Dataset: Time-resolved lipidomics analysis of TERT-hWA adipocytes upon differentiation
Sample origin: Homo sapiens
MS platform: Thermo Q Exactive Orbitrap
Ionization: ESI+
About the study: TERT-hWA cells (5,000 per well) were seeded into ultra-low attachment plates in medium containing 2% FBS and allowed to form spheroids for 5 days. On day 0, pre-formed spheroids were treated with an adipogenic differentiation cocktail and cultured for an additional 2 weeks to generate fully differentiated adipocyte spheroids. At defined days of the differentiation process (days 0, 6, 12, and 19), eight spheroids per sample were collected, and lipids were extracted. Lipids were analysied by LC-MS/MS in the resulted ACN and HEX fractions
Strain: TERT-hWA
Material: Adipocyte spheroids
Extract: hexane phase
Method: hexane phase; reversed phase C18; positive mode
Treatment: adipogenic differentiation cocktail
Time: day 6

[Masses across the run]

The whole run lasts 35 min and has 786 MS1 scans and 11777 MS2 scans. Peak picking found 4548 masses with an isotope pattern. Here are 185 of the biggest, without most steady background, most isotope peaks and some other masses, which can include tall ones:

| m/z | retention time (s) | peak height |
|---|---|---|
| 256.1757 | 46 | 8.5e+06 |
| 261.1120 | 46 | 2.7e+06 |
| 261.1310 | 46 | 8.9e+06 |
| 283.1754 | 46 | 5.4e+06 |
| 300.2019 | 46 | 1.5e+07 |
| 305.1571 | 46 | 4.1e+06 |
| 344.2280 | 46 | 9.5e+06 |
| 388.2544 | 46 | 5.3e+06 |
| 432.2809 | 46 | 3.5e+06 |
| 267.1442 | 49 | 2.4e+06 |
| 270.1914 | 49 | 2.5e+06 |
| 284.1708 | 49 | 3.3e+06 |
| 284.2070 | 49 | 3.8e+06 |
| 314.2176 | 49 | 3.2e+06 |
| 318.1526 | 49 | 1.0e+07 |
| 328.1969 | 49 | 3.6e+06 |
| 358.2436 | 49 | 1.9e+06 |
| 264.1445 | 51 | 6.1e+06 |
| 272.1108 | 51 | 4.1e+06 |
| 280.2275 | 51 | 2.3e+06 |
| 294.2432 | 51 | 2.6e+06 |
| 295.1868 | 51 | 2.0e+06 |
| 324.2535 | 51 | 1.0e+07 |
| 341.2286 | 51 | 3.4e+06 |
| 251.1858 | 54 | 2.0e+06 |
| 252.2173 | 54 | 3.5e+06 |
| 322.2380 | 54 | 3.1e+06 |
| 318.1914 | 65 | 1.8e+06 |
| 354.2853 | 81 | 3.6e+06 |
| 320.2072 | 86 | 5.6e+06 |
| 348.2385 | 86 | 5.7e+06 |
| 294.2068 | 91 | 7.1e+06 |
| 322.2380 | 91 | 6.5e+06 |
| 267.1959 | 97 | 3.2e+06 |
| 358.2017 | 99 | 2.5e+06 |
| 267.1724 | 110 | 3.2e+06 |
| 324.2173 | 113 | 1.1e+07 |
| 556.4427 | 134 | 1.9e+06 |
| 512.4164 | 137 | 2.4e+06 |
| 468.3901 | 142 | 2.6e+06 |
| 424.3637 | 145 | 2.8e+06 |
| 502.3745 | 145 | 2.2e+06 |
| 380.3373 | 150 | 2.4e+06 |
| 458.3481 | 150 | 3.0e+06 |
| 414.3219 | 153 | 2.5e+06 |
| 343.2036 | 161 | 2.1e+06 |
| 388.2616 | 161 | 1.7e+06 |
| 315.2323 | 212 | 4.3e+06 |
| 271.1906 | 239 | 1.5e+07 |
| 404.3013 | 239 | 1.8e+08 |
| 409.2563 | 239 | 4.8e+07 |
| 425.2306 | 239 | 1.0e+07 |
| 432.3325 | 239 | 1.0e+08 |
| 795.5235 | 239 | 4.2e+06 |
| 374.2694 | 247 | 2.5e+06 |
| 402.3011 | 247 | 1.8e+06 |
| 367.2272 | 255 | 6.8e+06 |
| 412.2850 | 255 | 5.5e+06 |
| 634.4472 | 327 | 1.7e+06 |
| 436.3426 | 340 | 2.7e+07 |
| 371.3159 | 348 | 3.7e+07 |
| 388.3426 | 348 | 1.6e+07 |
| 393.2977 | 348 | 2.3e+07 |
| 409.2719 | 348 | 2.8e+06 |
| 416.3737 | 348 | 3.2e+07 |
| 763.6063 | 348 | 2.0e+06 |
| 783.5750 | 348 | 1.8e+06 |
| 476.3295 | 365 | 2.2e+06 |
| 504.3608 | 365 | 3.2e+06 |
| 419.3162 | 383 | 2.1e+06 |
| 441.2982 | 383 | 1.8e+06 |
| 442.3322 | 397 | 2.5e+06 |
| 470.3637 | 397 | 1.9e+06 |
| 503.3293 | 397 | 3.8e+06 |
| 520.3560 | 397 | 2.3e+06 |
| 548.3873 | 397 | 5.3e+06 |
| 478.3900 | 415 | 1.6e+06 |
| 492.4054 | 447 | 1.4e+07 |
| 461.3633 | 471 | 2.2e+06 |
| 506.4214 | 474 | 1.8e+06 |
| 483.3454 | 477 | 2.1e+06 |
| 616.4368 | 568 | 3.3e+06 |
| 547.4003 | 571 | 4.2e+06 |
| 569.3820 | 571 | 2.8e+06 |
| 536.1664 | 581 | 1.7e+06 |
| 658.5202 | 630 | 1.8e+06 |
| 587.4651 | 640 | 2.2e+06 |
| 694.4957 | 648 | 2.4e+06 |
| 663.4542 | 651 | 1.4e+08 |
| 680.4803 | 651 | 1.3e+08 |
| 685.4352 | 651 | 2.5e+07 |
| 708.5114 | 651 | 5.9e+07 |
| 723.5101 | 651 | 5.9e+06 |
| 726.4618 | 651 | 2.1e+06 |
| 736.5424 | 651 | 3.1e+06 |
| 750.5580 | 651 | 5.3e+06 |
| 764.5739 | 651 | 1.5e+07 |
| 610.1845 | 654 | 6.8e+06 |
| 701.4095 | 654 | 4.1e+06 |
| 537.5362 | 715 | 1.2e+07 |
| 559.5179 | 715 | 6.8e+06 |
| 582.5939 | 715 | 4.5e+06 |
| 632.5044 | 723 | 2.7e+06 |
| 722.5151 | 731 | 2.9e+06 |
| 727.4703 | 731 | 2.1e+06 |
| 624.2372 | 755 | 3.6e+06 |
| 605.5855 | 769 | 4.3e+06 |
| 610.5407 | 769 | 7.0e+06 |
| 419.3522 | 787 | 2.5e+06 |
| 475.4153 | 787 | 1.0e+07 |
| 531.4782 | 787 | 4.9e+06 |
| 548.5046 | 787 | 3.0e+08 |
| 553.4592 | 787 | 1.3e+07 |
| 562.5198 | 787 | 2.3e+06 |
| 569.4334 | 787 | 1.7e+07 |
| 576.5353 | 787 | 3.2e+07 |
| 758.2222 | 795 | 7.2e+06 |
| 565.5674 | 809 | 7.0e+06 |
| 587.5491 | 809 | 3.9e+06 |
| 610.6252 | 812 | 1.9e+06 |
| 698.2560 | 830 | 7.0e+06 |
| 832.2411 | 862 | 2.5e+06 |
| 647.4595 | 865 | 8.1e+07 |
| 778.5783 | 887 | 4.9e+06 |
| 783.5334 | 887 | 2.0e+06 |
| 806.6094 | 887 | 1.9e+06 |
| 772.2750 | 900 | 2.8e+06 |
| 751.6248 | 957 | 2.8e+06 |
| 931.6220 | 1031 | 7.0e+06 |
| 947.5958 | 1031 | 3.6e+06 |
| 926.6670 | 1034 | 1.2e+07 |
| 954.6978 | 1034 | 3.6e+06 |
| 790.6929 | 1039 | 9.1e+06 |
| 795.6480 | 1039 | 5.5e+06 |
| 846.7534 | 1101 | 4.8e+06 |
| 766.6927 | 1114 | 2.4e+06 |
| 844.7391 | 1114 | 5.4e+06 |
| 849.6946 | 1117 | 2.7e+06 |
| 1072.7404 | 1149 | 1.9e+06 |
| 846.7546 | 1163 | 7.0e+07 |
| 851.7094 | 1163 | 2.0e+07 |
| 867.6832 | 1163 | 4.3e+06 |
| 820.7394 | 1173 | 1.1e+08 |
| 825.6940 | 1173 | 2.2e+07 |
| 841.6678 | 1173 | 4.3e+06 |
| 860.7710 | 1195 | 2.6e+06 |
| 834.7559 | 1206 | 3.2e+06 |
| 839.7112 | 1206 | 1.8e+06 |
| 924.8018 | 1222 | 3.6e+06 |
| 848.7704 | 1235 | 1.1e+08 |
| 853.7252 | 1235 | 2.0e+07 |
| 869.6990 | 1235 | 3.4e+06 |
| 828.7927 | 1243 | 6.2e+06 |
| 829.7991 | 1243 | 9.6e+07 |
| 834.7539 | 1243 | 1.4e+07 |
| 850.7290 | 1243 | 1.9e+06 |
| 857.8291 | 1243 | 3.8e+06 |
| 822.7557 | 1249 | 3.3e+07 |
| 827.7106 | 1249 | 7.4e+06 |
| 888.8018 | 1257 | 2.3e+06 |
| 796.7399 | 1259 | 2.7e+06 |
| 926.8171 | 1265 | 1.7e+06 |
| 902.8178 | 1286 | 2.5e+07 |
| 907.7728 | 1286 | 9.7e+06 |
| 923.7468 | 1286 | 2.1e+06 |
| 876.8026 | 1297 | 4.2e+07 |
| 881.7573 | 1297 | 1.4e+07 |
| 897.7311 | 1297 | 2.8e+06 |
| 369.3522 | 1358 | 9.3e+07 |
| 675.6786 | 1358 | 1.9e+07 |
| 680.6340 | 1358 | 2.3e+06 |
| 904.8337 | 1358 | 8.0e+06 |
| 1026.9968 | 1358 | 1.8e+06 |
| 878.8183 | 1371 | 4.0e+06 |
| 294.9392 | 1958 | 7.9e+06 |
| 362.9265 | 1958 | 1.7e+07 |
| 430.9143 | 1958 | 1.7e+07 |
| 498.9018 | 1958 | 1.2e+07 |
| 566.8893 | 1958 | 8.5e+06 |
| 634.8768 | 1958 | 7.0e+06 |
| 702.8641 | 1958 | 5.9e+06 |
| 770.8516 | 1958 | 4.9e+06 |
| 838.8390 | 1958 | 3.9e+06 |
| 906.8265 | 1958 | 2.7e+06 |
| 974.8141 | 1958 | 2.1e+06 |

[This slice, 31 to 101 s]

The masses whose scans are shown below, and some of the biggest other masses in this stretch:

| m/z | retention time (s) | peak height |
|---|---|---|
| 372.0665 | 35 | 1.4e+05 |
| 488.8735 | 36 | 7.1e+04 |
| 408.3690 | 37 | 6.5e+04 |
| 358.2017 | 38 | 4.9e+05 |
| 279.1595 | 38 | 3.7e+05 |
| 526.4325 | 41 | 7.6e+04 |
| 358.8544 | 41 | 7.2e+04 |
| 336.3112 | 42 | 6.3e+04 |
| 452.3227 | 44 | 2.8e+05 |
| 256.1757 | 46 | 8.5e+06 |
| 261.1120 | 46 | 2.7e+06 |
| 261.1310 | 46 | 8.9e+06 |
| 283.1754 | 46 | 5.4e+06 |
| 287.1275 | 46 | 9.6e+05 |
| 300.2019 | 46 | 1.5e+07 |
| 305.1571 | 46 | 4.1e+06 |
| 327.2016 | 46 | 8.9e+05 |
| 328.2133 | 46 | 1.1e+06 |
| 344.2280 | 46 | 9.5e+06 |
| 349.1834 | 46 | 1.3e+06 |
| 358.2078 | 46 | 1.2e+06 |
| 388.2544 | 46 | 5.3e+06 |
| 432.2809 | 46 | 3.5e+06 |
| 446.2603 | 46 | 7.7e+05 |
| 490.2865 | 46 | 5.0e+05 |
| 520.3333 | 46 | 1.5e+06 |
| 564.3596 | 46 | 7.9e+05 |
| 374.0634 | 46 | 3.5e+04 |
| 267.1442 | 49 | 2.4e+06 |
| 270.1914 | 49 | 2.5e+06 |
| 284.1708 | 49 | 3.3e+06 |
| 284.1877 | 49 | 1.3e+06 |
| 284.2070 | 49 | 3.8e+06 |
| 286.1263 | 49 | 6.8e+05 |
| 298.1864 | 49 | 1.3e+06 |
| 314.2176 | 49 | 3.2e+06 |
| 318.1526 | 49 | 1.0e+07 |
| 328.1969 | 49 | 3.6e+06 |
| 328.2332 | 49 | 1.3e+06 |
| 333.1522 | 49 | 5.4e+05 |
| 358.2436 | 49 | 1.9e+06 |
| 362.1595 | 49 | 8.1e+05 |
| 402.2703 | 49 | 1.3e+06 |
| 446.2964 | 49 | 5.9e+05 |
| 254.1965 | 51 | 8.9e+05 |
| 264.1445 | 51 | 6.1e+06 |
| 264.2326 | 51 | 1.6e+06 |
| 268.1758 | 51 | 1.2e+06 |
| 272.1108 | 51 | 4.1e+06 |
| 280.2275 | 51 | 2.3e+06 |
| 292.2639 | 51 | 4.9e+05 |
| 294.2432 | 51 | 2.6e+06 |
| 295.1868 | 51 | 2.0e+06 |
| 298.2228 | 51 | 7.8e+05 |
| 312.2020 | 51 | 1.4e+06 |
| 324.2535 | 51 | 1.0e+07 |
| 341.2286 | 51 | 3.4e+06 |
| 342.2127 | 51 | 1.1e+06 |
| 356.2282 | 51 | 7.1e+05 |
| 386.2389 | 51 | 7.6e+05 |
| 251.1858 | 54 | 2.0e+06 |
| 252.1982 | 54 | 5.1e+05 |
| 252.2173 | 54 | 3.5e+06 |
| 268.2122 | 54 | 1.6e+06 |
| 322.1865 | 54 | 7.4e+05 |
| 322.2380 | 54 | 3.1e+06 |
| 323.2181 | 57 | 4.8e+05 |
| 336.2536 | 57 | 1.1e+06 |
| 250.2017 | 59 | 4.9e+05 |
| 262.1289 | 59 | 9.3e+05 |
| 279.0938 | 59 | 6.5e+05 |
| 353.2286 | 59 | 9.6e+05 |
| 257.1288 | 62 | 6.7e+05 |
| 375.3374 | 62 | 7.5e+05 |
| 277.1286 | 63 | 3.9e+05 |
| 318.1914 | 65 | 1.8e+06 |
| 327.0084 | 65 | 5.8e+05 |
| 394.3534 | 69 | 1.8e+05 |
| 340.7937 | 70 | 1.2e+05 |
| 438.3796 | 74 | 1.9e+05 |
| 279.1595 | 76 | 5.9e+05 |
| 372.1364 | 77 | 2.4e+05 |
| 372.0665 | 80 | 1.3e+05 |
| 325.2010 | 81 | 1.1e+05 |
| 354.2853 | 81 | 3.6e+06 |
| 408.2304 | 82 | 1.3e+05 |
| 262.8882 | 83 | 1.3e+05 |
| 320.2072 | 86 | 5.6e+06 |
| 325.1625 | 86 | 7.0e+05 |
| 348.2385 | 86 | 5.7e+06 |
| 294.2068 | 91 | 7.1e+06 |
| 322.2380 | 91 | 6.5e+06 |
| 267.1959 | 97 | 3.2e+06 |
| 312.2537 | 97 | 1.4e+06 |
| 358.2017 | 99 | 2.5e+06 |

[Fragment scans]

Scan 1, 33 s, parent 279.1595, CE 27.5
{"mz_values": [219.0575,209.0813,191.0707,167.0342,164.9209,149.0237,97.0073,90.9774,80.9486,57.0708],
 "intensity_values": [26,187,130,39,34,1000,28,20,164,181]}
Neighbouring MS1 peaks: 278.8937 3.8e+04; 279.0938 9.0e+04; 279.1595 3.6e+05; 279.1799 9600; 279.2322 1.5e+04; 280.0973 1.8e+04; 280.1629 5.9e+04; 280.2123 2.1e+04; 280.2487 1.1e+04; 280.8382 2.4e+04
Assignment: Likely formula C16H22O4 ([M+H]+, ion C16H23O4+).
Ranked candidates for C16H22O4 [M+H]+:
- 2-O-pentan-2-yl 1-O-propyl benzene-1,2-dicarboxylate, CCCOC(=O)c1ccccc1C(=O)OC(C)CCC: 0.06
- Dibutyl phthalate, CCCCOC(=O)c1ccccc1C(=O)OCCCC: 0.04
- Diisobutyl phthalate, CC(C)COC(=O)c1ccccc1C(=O)OCC(C)C: 0.03
- none of these: 0.87
Assigned peaks:
- 57.0708 = C4H9+
- 149.0237 = C8H5O3+
- 191.0707 = C11H11O3+
- 209.0813 = C11H13O4+

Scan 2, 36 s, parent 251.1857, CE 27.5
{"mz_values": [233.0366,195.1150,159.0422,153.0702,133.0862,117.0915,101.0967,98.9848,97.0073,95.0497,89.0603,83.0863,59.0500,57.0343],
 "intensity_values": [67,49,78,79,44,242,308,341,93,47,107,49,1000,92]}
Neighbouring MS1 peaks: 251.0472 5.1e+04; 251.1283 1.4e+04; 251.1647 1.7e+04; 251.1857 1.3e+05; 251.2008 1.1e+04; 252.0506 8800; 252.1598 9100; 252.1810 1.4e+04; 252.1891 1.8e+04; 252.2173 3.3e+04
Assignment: Likely formula C12H26O5 ([M+H]+, ion C12H27O5+).
Ranked candidates for C12H26O5 [M+H]+:
- Tetrapropylene glycol, CC(O)COC(C)COC(C)COC(C)CO: 0.31
- 1-[2-[2-(2-hydroxypropoxy)propoxy]propoxy]propan-2-ol, CC(O)COCC(C)OCC(C)OCC(C)O: 0.06
- 3-[3-[3-(3-hydroxypropoxy)propoxy]propoxy]propan-1-ol, OCCCOCCCOCCCOCCCO: 0.05
- CC(O)COC(C)COCC(C)OCC(C)O: 0.03
- none of these: 0.55
Assigned peaks:
- 57.0343 = C3H5O+
- 59.0500 = C3H7O+
- 83.0863 = C6H11+
- 89.0603 = C4H9O2+
- 95.0497 = C6H7O+
- 101.0967 = C6H13O+
- 117.0915 = C6H13O2+
- 133.0862 = C6H13O3+

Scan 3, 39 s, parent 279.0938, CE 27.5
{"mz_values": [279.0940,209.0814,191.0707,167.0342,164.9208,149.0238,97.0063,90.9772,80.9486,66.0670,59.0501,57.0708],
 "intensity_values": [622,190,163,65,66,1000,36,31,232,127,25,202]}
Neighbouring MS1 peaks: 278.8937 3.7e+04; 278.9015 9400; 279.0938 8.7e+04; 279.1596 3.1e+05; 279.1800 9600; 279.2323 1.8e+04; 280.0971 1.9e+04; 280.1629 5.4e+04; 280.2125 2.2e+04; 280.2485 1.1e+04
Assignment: Best ion formula, uncertain: C18H16OP+. Some main peaks are unassigned, so the spectrum may be mixed. The spectrum may be mixed.

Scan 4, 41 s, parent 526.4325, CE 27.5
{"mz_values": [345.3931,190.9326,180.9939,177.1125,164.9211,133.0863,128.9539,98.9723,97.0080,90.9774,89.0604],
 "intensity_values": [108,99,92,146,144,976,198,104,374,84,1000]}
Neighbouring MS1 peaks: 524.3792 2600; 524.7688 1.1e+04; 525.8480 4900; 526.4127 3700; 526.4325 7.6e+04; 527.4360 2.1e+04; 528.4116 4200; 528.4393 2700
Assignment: Likely formula C27H56O8 ([M+NH4]+, ion C27H60NO8+). A better scan would help confirm this.
Ranked candidates for C27H56O8 [M+NH4]+:
- CCCCCCCCCCCCCOCCOCCOCCOCCOCCOCCOCCO: 0.32
- CC(C)CCCCCCCCCCOCCOCCOCCOCCOCCOCCOCCO: 0.04
- none of these: 0.64

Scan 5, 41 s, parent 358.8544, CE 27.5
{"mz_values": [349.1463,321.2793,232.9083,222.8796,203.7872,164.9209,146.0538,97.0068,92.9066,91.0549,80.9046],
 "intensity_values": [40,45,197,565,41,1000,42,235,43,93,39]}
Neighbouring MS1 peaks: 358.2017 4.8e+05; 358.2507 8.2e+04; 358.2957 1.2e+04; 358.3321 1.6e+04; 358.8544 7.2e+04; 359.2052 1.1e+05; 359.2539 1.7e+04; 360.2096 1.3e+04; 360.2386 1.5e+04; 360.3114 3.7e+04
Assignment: Likely inorganic or metal-containing ion. The spectrum may be mixed.

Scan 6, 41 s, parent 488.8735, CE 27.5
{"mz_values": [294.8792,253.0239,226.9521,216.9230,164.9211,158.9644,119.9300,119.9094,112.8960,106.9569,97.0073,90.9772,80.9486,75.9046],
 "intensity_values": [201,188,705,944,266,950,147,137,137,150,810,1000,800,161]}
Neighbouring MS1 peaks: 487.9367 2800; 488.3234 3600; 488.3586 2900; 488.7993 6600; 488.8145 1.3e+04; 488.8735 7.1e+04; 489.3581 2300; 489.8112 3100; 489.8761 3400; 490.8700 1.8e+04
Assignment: Likely inorganic or metal-containing ion.

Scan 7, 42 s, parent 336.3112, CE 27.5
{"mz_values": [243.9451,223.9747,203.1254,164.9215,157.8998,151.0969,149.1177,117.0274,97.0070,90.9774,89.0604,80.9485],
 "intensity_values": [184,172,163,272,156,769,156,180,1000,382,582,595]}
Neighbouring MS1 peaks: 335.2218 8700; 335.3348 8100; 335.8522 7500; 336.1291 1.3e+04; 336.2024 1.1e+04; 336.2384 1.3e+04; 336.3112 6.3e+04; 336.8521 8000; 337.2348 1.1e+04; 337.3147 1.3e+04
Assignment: Best ion formula, uncertain: C18H42NO4+. A better scan would help confirm this. Some main peaks are unassigned, so the spectrum may be mixed.

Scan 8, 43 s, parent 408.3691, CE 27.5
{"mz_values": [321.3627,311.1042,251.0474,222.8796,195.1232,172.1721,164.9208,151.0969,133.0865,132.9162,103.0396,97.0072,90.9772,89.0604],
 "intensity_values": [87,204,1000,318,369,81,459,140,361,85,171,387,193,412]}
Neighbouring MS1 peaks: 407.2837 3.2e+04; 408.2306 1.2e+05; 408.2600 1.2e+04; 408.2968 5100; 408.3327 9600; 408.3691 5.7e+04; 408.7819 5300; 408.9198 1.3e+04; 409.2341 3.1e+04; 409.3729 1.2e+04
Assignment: Best ion formula, uncertain: C22H50NO5+. The call may need more than this one scan. Some main peaks are unassigned, so the spectrum may be mixed. The spectrum may be mixed.

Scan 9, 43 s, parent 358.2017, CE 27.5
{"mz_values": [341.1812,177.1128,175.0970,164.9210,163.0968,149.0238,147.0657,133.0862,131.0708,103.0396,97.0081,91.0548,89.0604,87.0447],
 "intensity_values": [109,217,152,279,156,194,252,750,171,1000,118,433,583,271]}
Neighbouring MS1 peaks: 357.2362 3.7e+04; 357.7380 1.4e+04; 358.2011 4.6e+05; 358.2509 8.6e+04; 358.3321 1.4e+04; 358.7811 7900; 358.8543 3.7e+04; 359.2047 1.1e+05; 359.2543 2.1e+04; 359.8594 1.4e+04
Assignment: Best ion formula, uncertain: C21H28NO4+.
Assigned peaks:
- 87.0447 = C4H7O2+
- 91.0548 = C7H7+
- 103.0396 = C4H7O3+
- 131.0708 = C6H11O3+
- 147.0657 = C6H11O4+
- 149.0238 = C8H5O3+
- 163.0968 = C7H15O4+
- 175.0970 = C8H15O4+

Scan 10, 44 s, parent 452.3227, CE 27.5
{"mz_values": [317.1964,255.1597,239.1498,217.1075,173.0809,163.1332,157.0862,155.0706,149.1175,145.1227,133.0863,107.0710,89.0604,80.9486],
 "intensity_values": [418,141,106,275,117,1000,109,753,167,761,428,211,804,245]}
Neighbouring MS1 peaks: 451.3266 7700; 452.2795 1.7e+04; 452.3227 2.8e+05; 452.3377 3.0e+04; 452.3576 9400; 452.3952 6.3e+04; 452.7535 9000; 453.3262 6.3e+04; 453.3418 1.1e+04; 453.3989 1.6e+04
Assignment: [M+NH4]+ of C22H42O8, probably Bis[2-(2-butoxyethoxy)ethyl] hexandioate, CCCCOCCOCCOC(=O)CCCCC(=O)OCCOCCOCCCC.
Ranked candidates for C22H42O8 [M+NH4]+:
- Bis[2-(2-butoxyethoxy)ethyl] hexandioate, CCCCOCCOCCOC(=O)CCCCC(=O)OCCOCCOCCCC: 0.71
- none of these: 0.29
Assigned peaks:
- 89.0604 = C4H9O2+
- 107.0710 = C4H11O3+
- 133.0863 = C6H13O3+
- 145.1227 = C8H17O2+
- 149.1175 = C7H17O3+
- 155.0706 = C8H11O3+
- 157.0862 = C8H13O3+
- 163.1332 = C8H19O3+
- 173.0809 = C8H13O4+
- 217.1075 = C10H17O5+
- 239.1498 = C10H23O6+

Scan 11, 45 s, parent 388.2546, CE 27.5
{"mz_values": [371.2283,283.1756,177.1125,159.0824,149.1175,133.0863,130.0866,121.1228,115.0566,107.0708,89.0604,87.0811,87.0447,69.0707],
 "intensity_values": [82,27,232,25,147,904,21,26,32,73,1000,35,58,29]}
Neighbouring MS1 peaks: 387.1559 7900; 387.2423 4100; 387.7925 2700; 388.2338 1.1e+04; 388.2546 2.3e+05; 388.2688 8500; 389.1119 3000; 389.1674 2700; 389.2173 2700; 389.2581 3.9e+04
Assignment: [M+NH4]+ of C16H34O9, probably Octaethylene glycol, OCCOCCOCCOCCOCCOCCOCCOCCO. Likely class: Organooxygen compounds.
Ranked candidates for C16H34O9 [M+NH4]+:
- Octaethylene glycol, OCCOCCOCCOCCOCCOCCOCCOCCO: 0.89
- none of these: 0.11
Assigned peaks:
- 87.0447 = C4H7O2+
- 89.0604 = C4H9O2+
- 107.0708 = C4H11O3+
- 133.0863 = C6H13O3+
- 149.1175 = C7H17O3+
- 177.1125 = C8H17O4+
- 371.2283 = C16H35O9+

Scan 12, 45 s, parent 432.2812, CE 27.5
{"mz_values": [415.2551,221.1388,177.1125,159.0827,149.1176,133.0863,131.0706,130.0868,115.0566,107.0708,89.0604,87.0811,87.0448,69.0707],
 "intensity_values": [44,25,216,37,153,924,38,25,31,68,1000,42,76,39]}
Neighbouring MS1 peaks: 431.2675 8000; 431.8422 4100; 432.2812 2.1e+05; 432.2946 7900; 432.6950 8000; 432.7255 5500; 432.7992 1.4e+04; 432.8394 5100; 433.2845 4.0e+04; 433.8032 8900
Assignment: [M+NH4]+ of C18H38O10, probably Nonaethylene glycol, OCCOCCOCCOCCOCCOCCOCCOCCOCCO. Likely class: Organooxygen compounds.
Ranked candidates for C18H38O10 [M+NH4]+:
- Nonaethylene glycol, OCCOCCOCCOCCOCCOCCOCCOCCOCCO: 0.86
- none of these: 0.14
Assigned peaks:
- 87.0448 = C4H7O2+
- 87.0811 = C5H11O+
- 89.0604 = C4H9O2+
- 107.0708 = C4H11O3+
- 133.0863 = C6H13O3+
- 149.1176 = C7H17O3+
- 177.1125 = C8H17O4+
- 415.2551 = C18H39O10+

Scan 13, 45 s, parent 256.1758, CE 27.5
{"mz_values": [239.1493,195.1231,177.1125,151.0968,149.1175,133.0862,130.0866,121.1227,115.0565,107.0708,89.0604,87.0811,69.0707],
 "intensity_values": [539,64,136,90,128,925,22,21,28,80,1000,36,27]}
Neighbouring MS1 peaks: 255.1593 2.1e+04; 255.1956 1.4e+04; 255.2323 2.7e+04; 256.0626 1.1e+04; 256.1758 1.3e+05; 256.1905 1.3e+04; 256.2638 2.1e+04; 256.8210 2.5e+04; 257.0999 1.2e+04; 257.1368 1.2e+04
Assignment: [M+NH4]+ of C10H22O6: pentaethylene glycol, OCCOCCOCCOCCOCCO.
Ranked candidates for C10H22O6 [M+NH4]+:
- pentaethylene glycol, OCCOCCOCCOCCOCCO: 0.91
- none of these: 0.09
Assigned peaks:
- 89.0604 = C4H9O2+
- 107.0708 = C4H11O3+
- 133.0862 = C6H13O3+
- 149.1175 = C7H17O3+
- 151.0968 = C6H15O4+
- 177.1125 = C8H17O4+
- 195.1231 = C8H19O5+
- 239.1493 = C10H23O6+

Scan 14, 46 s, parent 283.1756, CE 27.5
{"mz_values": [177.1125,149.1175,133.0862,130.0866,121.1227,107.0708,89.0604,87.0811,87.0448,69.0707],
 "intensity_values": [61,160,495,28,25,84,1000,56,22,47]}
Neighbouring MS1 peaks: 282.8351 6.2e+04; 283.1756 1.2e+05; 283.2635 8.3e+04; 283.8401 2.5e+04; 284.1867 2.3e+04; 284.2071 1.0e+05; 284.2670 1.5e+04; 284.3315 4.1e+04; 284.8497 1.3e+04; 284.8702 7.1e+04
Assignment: Neutral formula C12H26O7 ([M+H]+); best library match Hexaethylene glycol, SMILES OCCOCCOCCOCCOCCOCCO.
Assigned peaks:
- 87.0448 = C4H7O2+
- 89.0604 = C4H9O2+
- 133.0862 = C6H13O3+
- 177.1125 = C8H17O4+

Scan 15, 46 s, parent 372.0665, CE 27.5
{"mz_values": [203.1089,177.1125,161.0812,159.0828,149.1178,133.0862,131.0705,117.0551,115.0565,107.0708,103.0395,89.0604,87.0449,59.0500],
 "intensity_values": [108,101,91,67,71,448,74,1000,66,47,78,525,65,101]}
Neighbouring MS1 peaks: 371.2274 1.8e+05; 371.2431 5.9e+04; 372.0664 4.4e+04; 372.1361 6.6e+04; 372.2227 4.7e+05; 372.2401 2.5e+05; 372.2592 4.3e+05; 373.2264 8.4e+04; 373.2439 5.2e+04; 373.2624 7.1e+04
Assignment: By mass alone: 161.0812 C7H13O4+, 149.1178 C7H17O3+, 133.0862 C6H13O3+, 131.0705 C6H11O3+, 117.0551 C5H9O3+, 103.0395 C4H7O3+, 89.0604 C4H9O2+, 87.0449 C4H7O2+. Often a marker: 133.0862 (polyethylene glycol unit), 89.0604 (polyethylene glycol unit); isomers are possible. The spectrum may be mixed.

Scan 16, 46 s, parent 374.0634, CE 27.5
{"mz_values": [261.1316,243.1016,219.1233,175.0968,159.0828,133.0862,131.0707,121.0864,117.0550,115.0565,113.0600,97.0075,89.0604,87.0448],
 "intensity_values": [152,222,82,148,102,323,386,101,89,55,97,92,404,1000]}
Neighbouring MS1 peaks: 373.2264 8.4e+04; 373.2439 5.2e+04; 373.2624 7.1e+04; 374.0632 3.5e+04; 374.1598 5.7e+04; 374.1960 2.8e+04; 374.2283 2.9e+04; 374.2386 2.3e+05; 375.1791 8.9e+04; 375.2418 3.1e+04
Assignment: Likely inorganic or metal-containing ion. A better scan would help confirm this. The spectrum may be mixed.

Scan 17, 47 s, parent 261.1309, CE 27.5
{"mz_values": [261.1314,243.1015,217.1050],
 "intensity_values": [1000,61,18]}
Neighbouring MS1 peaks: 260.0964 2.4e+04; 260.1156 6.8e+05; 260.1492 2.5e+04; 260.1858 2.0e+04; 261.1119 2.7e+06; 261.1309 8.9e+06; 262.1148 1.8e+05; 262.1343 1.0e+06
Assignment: Elutes with scan 13, and the two masses fit one molecule, C10H22O6, as [M+NH4]+ there and [M+Na]+ here. The ion is then C10H22NaO6+.

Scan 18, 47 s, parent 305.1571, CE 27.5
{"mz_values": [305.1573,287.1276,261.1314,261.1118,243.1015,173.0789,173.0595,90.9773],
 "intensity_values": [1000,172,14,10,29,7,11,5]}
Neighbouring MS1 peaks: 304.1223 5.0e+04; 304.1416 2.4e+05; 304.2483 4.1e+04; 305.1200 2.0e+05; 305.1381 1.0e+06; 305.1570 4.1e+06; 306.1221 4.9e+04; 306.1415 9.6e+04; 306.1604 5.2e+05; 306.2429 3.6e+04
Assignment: Comes out with scan 14, and together they fit one molecule, C12H26O7, as [M+H]+ there and [M+Na]+ here. So this ion is probably C12H26NaO7+.

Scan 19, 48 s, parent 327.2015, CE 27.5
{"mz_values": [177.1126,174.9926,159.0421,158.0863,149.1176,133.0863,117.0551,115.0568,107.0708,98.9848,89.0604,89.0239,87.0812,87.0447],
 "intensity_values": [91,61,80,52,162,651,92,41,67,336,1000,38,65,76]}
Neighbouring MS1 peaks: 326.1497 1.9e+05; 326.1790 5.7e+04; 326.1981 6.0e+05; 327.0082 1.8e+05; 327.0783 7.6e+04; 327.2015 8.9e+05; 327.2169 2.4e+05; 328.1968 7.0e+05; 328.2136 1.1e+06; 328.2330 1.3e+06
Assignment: [M+H]+ of C14H30O8: heptaethylene glycol, OCCOCCOCCOCCOCCOCCOCCO.
Ranked candidates for C14H30O8 [M+H]+:
- heptaethylene glycol, OCCOCCOCCOCCOCCOCCOCCO: 0.90
- none of these: 0.10
Assigned peaks:
- 87.0447 = C4H7O2+
- 87.0812 = C5H11O+
- 89.0604 = C4H9O2+
- 107.0708 = C4H11O3+
- 117.0551 = C5H9O3+
- 133.0863 = C6H13O3+
- 149.1176 = C7H17O3+
- 177.1126 = C8H17O4+

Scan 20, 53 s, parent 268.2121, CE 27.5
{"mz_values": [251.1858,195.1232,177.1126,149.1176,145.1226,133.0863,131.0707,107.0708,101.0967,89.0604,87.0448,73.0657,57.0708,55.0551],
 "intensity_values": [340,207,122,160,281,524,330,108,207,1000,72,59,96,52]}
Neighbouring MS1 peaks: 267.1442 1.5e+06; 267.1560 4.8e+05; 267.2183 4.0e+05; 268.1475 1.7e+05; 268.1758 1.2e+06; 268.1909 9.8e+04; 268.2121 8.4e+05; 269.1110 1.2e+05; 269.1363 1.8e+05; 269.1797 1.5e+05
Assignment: This mass peaks at the same time as that of scan 2, and together they fit one molecule, C12H26O5, as [M+H]+ there and [M+NH4]+ here. [M+NH4]+ of C12H26O5, probably Tetraethyleneglycol monobutyl ether, CCCCOCCOCCOCCOCCO. The spectrum may be mixed.
Ranked candidates for C12H26O5 [M+NH4]+:
- Tetraethyleneglycol monobutyl ether, CCCCOCCOCCOCCOCCO: 0.88
- none of these: 0.12
Assigned peaks:
- 55.0551 = C4H7+
- 57.0708 = C4H9+
- 73.0657 = C4H9O+
- 87.0448 = C4H7O2+
- 89.0604 = C4H9O2+
- 101.0967 = C6H13O+
- 107.0708 = C4H11O3+
- 131.0707 = C6H11O3+
- 133.0863 = C6H13O3+
- 145.1226 = C8H17O2+
- 149.1176 = C7H17O3+
- 195.1232 = C8H19O5+
- 251.1858 = C12H27O5+

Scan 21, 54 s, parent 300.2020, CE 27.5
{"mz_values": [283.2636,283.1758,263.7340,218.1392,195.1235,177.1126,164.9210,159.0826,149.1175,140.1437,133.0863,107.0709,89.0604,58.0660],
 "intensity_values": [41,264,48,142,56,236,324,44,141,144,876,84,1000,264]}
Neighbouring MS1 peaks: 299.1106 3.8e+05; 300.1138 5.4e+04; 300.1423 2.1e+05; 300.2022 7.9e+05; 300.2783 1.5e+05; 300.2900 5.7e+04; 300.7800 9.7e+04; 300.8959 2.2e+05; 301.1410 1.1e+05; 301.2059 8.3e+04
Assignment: Elutes with scan 14, and together they fit one molecule, C12H26O7, as [M+H]+ there and [M+NH4]+ here. The ion is then C12H30NO7+.
Assigned peaks:
- 89.0604 = C4H9O2+
- 107.0709 = C4H11O3+
- 133.0863 = C6H13O3+
- 149.1175 = C7H17O3+
- 195.1235 = C8H19O5+
- 218.1392 = C10H20NO4+
- 283.1758 = C12H27O7+

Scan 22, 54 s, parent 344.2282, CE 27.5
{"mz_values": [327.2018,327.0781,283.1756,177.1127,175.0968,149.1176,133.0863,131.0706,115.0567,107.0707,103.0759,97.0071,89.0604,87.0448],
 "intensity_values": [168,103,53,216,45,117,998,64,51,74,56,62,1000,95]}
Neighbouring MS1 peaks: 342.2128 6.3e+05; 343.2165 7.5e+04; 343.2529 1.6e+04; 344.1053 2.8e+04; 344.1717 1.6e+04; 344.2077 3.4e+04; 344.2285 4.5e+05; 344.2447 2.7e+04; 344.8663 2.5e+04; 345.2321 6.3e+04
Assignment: Appears at about the same time as scan 19, and together they fit one molecule, C14H30O8, as [M+H]+ there and [M+NH4]+ here. [M+NH4]+ of C14H30O8: heptaethylene glycol, OCCOCCOCCOCCOCCOCCOCCO.
Ranked candidates for C14H30O8 [M+NH4]+:
- heptaethylene glycol, OCCOCCOCCOCCOCCOCCOCCO: 0.93
- none of these: 0.07
Assigned peaks:
- 87.0448 = C4H7O2+
- 89.0604 = C4H9O2+
- 103.0759 = C5H11O2+
- 107.0707 = C4H11O3+
- 131.0706 = C6H11O3+
- 133.0863 = C6H13O3+
- 149.1176 = C7H17O3+
- 175.0968 = C8H15O4+
- 177.1127 = C8H17O4+
- 283.1756 = C12H27O7+
- 327.2018 = C14H31O8+

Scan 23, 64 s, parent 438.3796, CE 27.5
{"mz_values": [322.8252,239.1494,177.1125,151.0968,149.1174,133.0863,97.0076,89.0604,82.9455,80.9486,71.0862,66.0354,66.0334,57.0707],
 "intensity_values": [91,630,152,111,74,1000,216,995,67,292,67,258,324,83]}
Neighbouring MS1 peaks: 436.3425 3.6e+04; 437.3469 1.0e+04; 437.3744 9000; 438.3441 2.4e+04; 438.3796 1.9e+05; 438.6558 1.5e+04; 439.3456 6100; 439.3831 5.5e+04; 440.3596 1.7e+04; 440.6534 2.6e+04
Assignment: The ion is C23H52NO6+.
Assigned peaks:
- 57.0707 = C4H9+
- 71.0862 = C5H11+
- 149.1174 = C7H17O3+
- 151.0968 = C6H15O4+
- 239.1494 = C10H23O6+

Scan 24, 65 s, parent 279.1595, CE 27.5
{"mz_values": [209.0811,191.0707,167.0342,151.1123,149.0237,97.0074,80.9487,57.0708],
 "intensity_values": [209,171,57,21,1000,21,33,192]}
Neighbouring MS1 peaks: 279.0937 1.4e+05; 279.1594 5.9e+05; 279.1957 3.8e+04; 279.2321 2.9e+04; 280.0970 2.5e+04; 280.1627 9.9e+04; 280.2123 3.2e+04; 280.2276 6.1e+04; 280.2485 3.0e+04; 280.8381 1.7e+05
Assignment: Likely formula C16H22O4 ([M+H]+, ion C16H23O4+).
Ranked candidates for C16H22O4 [M+H]+:
- 2-O-pentan-2-yl 1-O-propyl benzene-1,2-dicarboxylate, CCCOC(=O)c1ccccc1C(=O)OC(C)CCC: 0.06
- Dibutyl phthalate, CCCCOC(=O)c1ccccc1C(=O)OCCCC: 0.04
- Diisobutyl phthalate, CC(C)COC(=O)c1ccccc1C(=O)OCC(C)C: 0.03
- none of these: 0.87
Assigned peaks:
- 57.0708 = C4H9+
- 149.0237 = C8H5O3+
- 167.0342 = C8H7O4+
- 191.0707 = C11H11O3+
- 209.0811 = C11H13O4+

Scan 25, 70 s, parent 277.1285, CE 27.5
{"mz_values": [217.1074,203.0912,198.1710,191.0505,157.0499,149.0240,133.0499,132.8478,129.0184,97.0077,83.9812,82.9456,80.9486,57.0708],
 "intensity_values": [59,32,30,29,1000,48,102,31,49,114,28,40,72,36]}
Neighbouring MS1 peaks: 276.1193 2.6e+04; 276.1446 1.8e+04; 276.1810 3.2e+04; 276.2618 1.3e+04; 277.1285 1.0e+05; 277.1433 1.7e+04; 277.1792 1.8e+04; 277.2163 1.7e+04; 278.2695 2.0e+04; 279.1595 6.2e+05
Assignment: [M+H]+ of C12H20O7, probably Triethyl citrate, CCOC(=O)CC(O)(CC(=O)OCC)C(=O)OCC.
Ranked candidates for C12H20O7 [M+H]+:
- Triethyl citrate, CCOC(=O)CC(O)(CC(=O)OCC)C(=O)OCC: 0.86
- none of these: 0.14
Assigned peaks:
- 129.0184 = C5H5O4+
- 133.0499 = C5H9O4+
- 149.0240 = C8H5O3+
- 157.0499 = C7H9O4+
- 217.1074 = C10H17O5+

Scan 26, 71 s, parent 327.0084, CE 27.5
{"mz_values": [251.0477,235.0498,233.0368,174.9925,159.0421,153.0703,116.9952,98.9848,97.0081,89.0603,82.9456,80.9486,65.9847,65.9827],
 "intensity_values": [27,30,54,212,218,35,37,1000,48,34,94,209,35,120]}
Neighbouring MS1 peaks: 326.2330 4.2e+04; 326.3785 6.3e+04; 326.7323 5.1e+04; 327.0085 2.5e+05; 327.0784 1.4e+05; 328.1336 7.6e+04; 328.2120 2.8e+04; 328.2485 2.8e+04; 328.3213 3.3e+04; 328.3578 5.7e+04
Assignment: Best ion formula, uncertain: C9H19Cl3O4P+. The spectrum may be mixed.

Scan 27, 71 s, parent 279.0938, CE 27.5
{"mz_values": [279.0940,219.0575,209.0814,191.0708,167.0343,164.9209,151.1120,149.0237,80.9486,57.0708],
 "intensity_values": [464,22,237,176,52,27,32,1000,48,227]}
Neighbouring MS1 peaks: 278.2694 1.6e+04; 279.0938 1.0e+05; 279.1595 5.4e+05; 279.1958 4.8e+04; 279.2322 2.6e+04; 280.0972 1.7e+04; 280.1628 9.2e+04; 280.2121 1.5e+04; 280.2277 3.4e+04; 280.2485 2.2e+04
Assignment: Best ion formula, uncertain: C18H16OP+. The call may need more than this one scan. Some main peaks are unassigned, so the spectrum may be mixed. The spectrum may be mixed.

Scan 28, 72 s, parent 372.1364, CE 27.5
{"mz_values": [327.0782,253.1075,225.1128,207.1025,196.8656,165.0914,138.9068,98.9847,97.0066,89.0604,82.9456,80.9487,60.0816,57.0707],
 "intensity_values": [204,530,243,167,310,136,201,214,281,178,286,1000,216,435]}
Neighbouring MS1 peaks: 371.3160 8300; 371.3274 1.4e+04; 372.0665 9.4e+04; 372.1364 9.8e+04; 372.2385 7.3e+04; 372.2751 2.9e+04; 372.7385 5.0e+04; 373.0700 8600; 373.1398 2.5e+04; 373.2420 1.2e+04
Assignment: By mass alone: 89.0604 C4H9O2+. Often a marker: 89.0604 (polyethylene glycol unit); isomers are possible. The spectrum may be mixed.

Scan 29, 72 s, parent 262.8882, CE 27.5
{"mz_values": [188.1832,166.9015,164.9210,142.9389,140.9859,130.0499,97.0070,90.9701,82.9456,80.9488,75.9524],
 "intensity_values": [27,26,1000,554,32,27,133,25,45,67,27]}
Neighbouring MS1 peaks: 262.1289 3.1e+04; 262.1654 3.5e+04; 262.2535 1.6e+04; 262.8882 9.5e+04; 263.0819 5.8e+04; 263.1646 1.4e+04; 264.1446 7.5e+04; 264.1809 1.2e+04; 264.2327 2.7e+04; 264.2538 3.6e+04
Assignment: Likely inorganic or metal-containing ion. The spectrum may be mixed.

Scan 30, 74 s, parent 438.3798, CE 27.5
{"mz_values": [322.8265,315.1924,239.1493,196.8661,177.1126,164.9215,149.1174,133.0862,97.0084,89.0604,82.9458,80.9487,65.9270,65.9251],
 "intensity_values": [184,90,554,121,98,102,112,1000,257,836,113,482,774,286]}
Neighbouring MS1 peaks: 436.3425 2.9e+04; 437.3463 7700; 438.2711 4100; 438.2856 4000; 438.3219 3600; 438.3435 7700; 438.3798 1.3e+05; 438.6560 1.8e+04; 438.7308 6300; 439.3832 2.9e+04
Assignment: Likely formula C23H48O6 ([M+NH4]+, ion C23H52NO6+). A better scan would help confirm this.
Ranked candidates for C23H48O6 [M+NH4]+:
- 2-[2-[2-[2-(2-tridecoxyethoxy)ethoxy]ethoxy]ethoxy]ethanol, CCCCCCCCCCCCCOCCOCCOCCOCCOCCO: 0.25
- CCCCCCCCCCCC(C)OCCOCCOCCOCCOCCO (in silico): 0.04
- none of these: 0.71
Assigned peaks:
- 149.1174 = C7H17O3+
- 239.1493 = C10H23O6+

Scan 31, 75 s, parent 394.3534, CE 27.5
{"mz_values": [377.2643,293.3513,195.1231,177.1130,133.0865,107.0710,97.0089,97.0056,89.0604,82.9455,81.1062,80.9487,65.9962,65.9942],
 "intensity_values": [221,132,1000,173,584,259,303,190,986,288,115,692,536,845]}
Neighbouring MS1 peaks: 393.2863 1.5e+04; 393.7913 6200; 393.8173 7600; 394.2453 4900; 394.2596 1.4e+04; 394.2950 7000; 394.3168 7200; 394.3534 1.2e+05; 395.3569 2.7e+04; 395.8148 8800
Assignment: Likely formula C21H44O5 ([M+NH4]+, ion C21H48NO5+). A better scan would help confirm this.
Ranked candidates for C21H44O5 [M+NH4]+:
- 2-[2-[2-(2-tridecoxyethoxy)ethoxy]ethoxy]ethanol, CCCCCCCCCCCCCOCCOCCOCCOCCO: 0.12
- 2-[2-[2-(2-tridecan-7-yloxyethoxy)ethoxy]ethoxy]ethanol, CCCCCCC(CCCCCC)OCCOCCOCCOCCO: 0.06
- CCCCCCCCCCCC(C)OCCOCCOCCOCCO (in silico): 0.04
- none of these: 0.78
Assigned peaks:
- 107.0710 = C4H11O3+
- 195.1231 = C8H19O5+

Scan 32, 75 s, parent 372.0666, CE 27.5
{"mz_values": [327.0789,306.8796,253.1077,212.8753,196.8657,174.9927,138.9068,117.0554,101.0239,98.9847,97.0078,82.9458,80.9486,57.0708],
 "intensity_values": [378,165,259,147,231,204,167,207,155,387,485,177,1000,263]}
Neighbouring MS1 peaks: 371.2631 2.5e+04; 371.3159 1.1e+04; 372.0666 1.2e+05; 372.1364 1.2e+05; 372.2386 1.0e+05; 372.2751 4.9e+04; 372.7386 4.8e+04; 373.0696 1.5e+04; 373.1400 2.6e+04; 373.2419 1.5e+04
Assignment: By mass alone: 117.0554 C5H9O3+, 101.0239 C4H5O3+. The spectrum may be mixed.

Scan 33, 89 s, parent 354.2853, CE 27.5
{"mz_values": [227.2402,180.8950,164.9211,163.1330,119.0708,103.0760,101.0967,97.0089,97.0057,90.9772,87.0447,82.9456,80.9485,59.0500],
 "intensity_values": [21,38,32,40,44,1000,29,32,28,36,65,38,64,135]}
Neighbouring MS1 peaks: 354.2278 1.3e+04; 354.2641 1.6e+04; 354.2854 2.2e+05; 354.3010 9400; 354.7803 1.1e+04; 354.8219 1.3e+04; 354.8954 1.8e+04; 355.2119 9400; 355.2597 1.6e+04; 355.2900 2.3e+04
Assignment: Tentatively CCCCOCCOCCOCOCCOCCOCCCC (C17H36O6, [M+NH4]+).
Ranked candidates for C17H36O6 [M+NH4]+:
- CCCCOCCOCCOCOCCOCCOCCCC: 0.59
- none of these: 0.41
Assigned peaks:
- 59.0500 = C3H7O+
- 87.0447 = C4H7O2+
- 103.0760 = C5H11O2+
- 119.0708 = C5H11O3+
- 163.1330 = C8H19O3+

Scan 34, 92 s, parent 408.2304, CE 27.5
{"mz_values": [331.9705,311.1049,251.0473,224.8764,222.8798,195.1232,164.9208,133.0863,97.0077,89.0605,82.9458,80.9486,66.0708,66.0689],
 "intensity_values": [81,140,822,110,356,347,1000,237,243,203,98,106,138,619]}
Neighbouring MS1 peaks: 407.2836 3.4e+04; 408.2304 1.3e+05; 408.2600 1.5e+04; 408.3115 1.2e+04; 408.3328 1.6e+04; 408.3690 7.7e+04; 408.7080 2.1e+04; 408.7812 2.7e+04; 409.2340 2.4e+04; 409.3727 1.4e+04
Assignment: By mass alone: 133.0863 C6H13O3+, 89.0605 C4H9O2+. Often a marker: 133.0863 (polyethylene glycol unit), 89.0605 (polyethylene glycol unit); isomers are possible. The spectrum may be mixed.

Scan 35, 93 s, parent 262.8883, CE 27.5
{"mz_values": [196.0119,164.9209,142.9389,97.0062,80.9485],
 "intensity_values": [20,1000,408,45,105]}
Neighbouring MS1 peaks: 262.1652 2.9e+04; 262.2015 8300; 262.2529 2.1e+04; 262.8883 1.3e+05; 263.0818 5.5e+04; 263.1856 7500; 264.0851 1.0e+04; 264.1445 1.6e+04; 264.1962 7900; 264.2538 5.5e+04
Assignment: Likely inorganic or metal-containing ion.

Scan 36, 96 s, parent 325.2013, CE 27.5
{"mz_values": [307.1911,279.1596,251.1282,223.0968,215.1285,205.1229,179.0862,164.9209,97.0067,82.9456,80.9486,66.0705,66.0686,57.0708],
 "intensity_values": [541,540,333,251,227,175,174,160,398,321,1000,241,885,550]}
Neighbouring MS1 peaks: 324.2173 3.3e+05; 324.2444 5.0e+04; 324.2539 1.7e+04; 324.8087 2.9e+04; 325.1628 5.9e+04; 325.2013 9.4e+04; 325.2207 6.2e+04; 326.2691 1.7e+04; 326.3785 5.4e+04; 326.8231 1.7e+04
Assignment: Mass differences fit H2O to 307.1911, C2H6O to 279.1596. The spectrum may be mixed.

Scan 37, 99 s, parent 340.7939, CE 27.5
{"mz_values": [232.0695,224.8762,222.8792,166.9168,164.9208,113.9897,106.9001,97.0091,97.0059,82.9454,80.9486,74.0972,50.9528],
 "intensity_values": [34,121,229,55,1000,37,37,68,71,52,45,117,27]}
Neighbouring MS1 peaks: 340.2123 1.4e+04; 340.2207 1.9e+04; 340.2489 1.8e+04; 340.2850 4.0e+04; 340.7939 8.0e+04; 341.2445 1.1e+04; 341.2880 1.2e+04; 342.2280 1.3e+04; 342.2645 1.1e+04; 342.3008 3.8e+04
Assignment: Likely inorganic or metal-containing ion.

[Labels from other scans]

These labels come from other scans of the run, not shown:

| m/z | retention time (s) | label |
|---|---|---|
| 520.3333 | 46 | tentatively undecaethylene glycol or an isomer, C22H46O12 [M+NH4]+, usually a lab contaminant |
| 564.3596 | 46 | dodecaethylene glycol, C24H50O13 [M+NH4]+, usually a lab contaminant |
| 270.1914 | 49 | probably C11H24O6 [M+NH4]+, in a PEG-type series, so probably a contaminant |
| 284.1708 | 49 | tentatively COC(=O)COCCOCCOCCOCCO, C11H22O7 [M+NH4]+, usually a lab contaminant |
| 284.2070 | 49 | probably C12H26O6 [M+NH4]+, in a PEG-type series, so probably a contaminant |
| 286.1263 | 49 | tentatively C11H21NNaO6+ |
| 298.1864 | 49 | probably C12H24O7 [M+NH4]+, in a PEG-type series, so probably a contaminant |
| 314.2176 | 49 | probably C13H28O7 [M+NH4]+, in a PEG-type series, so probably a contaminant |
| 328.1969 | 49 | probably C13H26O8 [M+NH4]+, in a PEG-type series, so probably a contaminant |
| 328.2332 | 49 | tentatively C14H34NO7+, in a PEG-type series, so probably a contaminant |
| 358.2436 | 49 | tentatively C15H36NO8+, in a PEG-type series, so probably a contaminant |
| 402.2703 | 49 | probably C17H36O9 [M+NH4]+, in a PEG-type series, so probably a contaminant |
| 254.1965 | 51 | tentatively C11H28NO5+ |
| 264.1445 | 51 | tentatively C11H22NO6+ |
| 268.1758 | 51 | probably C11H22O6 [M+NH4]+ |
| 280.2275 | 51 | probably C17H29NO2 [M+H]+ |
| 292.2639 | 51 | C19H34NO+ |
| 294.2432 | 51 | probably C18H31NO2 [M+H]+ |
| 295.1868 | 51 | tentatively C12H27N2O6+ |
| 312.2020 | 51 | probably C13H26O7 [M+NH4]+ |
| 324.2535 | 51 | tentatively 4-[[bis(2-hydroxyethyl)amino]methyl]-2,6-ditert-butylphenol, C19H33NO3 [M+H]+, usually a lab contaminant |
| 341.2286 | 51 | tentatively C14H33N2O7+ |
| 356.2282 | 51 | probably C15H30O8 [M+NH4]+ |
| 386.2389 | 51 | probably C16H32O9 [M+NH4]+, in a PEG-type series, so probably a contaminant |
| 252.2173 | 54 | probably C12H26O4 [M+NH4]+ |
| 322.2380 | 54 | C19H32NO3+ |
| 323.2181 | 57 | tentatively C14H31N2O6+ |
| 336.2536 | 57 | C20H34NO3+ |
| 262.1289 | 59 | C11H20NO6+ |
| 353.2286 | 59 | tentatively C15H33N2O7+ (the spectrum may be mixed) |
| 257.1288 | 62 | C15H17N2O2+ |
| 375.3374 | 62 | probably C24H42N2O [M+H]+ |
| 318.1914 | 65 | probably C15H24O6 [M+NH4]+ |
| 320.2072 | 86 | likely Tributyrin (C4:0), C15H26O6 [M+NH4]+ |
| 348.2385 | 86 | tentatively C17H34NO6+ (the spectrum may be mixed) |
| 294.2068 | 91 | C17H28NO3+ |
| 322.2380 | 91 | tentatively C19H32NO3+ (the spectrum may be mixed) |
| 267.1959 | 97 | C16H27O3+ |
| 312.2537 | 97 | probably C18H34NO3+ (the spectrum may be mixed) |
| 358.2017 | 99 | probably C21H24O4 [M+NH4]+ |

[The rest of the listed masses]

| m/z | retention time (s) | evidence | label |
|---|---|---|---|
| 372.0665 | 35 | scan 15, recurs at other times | not assigned (perhaps background, or a peak's tail) |
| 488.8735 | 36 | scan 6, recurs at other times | probably an inorganic or metal-containing ion (perhaps background, or a peak's tail) |
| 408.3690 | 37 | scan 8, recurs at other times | tentatively C22H50NO5+ (the spectrum may be mixed) (perhaps background, or a peak's tail) |
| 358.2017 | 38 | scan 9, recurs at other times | tentatively C21H28NO4+ (perhaps background, or a peak's tail) |
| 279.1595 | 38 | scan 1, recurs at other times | probably C16H22O4 [M+H]+ (perhaps background, or a peak's tail) |
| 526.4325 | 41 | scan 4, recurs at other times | probably C27H56O8 [M+NH4]+ (perhaps background, or a peak's tail) |
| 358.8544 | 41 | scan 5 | probably an inorganic or metal-containing ion |
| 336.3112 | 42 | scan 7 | tentatively C18H42NO4+ (the spectrum may be mixed) |
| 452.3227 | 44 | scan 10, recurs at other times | likely Bis[2-(2-butoxyethoxy)ethyl] hexandioate, C22H42O8 [M+NH4]+, usually a lab contaminant (perhaps background, or a peak's tail) |
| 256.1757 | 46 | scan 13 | pentaethylene glycol, C10H22O6 [M+NH4]+, usually a lab contaminant |
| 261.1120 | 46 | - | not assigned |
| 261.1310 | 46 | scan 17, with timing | probably [M+Na]+ of the molecule that gives 256.1757 (pentaethylene glycol), usually a lab contaminant |
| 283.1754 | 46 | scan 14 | putatively Hexaethylene glycol, C12H26O7 [M+H]+, usually a lab contaminant |
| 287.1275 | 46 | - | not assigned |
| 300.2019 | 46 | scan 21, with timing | probably [M+NH4]+ of the molecule that gives 283.1754 (putatively Hexaethylene glycol), usually a lab contaminant |
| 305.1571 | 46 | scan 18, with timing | probably [M+Na]+ of the molecule that gives 283.1754 (putatively Hexaethylene glycol), usually a lab contaminant |
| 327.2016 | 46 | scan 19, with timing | probably [M+H]+ of the molecule that gives 344.2280 (heptaethylene glycol), usually a lab contaminant |
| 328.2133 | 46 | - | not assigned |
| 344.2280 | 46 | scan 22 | heptaethylene glycol, C14H30O8 [M+NH4]+, usually a lab contaminant |
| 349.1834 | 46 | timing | probably [M+Na]+ of the molecule that gives 344.2280 (heptaethylene glycol), usually a lab contaminant |
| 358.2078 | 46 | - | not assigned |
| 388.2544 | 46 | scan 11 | likely Octaethylene glycol, C16H34O9 [M+NH4]+, usually a lab contaminant |
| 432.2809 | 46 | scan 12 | likely Nonaethylene glycol, C18H38O10 [M+NH4]+, usually a lab contaminant |
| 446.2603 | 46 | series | likely a PEG-type polymer or detergent, in a series 44.026 Da apart in neutral mass |
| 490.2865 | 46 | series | likely a PEG-type polymer or detergent, in a series 44.026 Da apart in neutral mass |
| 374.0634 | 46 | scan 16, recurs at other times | probably an inorganic or metal-containing ion (perhaps background, or a peak's tail) |
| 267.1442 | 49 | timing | probably [M+H]+ of the molecule that gives 284.1708 (tentatively COC(=O)COCCOCCOCCOCCO), usually a lab contaminant |
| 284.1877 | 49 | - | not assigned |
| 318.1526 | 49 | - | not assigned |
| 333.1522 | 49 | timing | probably [M+Na]+ of the molecule that gives 328.1969 (C13H26O8), in a PEG-type series, so probably a contaminant |
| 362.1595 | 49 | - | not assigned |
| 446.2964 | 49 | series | likely a PEG-type polymer or detergent, in a series 44.026 Da apart in neutral mass |
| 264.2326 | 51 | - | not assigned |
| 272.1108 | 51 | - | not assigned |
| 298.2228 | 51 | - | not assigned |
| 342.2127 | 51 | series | likely a PEG-type polymer or detergent, in a series 44.026 Da apart in neutral mass |
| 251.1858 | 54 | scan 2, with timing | probably [M+H]+ of the molecule that gives 268.2122 (likely Tetraethyleneglycol monobutyl ether), usually a lab contaminant |
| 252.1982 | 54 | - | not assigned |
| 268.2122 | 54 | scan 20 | likely Tetraethyleneglycol monobutyl ether, C12H26O5 [M+NH4]+ (the spectrum may be mixed), usually a lab contaminant |
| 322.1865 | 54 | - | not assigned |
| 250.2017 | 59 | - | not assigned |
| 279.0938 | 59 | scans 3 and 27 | tentatively C18H16OP+ (the spectrum may be mixed) |
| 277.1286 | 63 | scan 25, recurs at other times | likely Triethyl citrate, C12H20O7 [M+H]+, usually a lab contaminant (perhaps background, or a peak's tail) |
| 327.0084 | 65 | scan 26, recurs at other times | tentatively C9H19Cl3O4P+ (the spectrum may be mixed) (perhaps background, or a peak's tail) |
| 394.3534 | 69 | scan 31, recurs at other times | probably C21H44O5 [M+NH4]+ (perhaps background, or a peak's tail) |
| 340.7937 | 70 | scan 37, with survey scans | probably an isotope peak of 338.7968 |
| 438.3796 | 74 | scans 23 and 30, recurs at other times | probably C23H48O6 [M+NH4]+ (perhaps background, or a peak's tail) |
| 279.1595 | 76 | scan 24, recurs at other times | probably C16H22O4 [M+H]+ (perhaps background, or a peak's tail) |
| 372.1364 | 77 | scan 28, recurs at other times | not assigned (perhaps background, or a peak's tail) |
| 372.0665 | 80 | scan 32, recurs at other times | not assigned (perhaps background, or a peak's tail) |
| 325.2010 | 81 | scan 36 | not assigned |
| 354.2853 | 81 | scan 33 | tentatively CCCCOCCOCCOCOCCOCCOCCCC, C17H36O6 [M+NH4]+, usually a lab contaminant |
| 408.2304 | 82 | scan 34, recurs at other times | not assigned (perhaps background, or a peak's tail) |
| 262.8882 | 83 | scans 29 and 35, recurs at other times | probably an inorganic or metal-containing ion (perhaps background, or a peak's tail) |
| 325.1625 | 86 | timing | probably [M+Na]+ of the molecule that gives 320.2072 (likely Tributyrin (C4:0)) |

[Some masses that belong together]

- At 46 s, 3 masses probably come from one molecule, heptaethylene glycol (C14H30O8), usually a lab contaminant: 344.2280 [M+NH4]+, 327.2016 [M+H]+ and 349.1834 [M+Na]+.
- At 46 s, 2 masses probably come from one molecule, pentaethylene glycol (C10H22O6), usually a lab contaminant: 256.1757 [M+NH4]+ and 261.1310 [M+Na]+.
- At 46 s, 3 masses probably come from one molecule, putatively Hexaethylene glycol (C12H26O7), usually a lab contaminant: 283.1754 [M+H]+, 305.1571 [M+Na]+ and 300.2019 [M+NH4]+.
- At 49 s, 2 masses probably come from one molecule, tentatively COC(=O)COCCOCCOCCOCCO (C11H22O7), usually a lab contaminant: 284.1708 [M+NH4]+ and 267.1442 [M+H]+.
- At 49 s, 2 masses probably come from one molecule, C13H26O8, in a PEG-type series, so probably a contaminant: 328.1969 [M+NH4]+ and 333.1522 [M+Na]+.
- At 54 s, 2 masses probably come from one molecule, likely Tetraethyleneglycol monobutyl ether (C12H26O5), usually a lab contaminant: 268.2122 [M+NH4]+ and 251.1858 [M+H]+.
- At 86 s, 2 masses probably come from one molecule, likely Tributyrin (C4:0) (C15H26O6): 320.2072 [M+NH4]+ and 325.1625 [M+Na]+.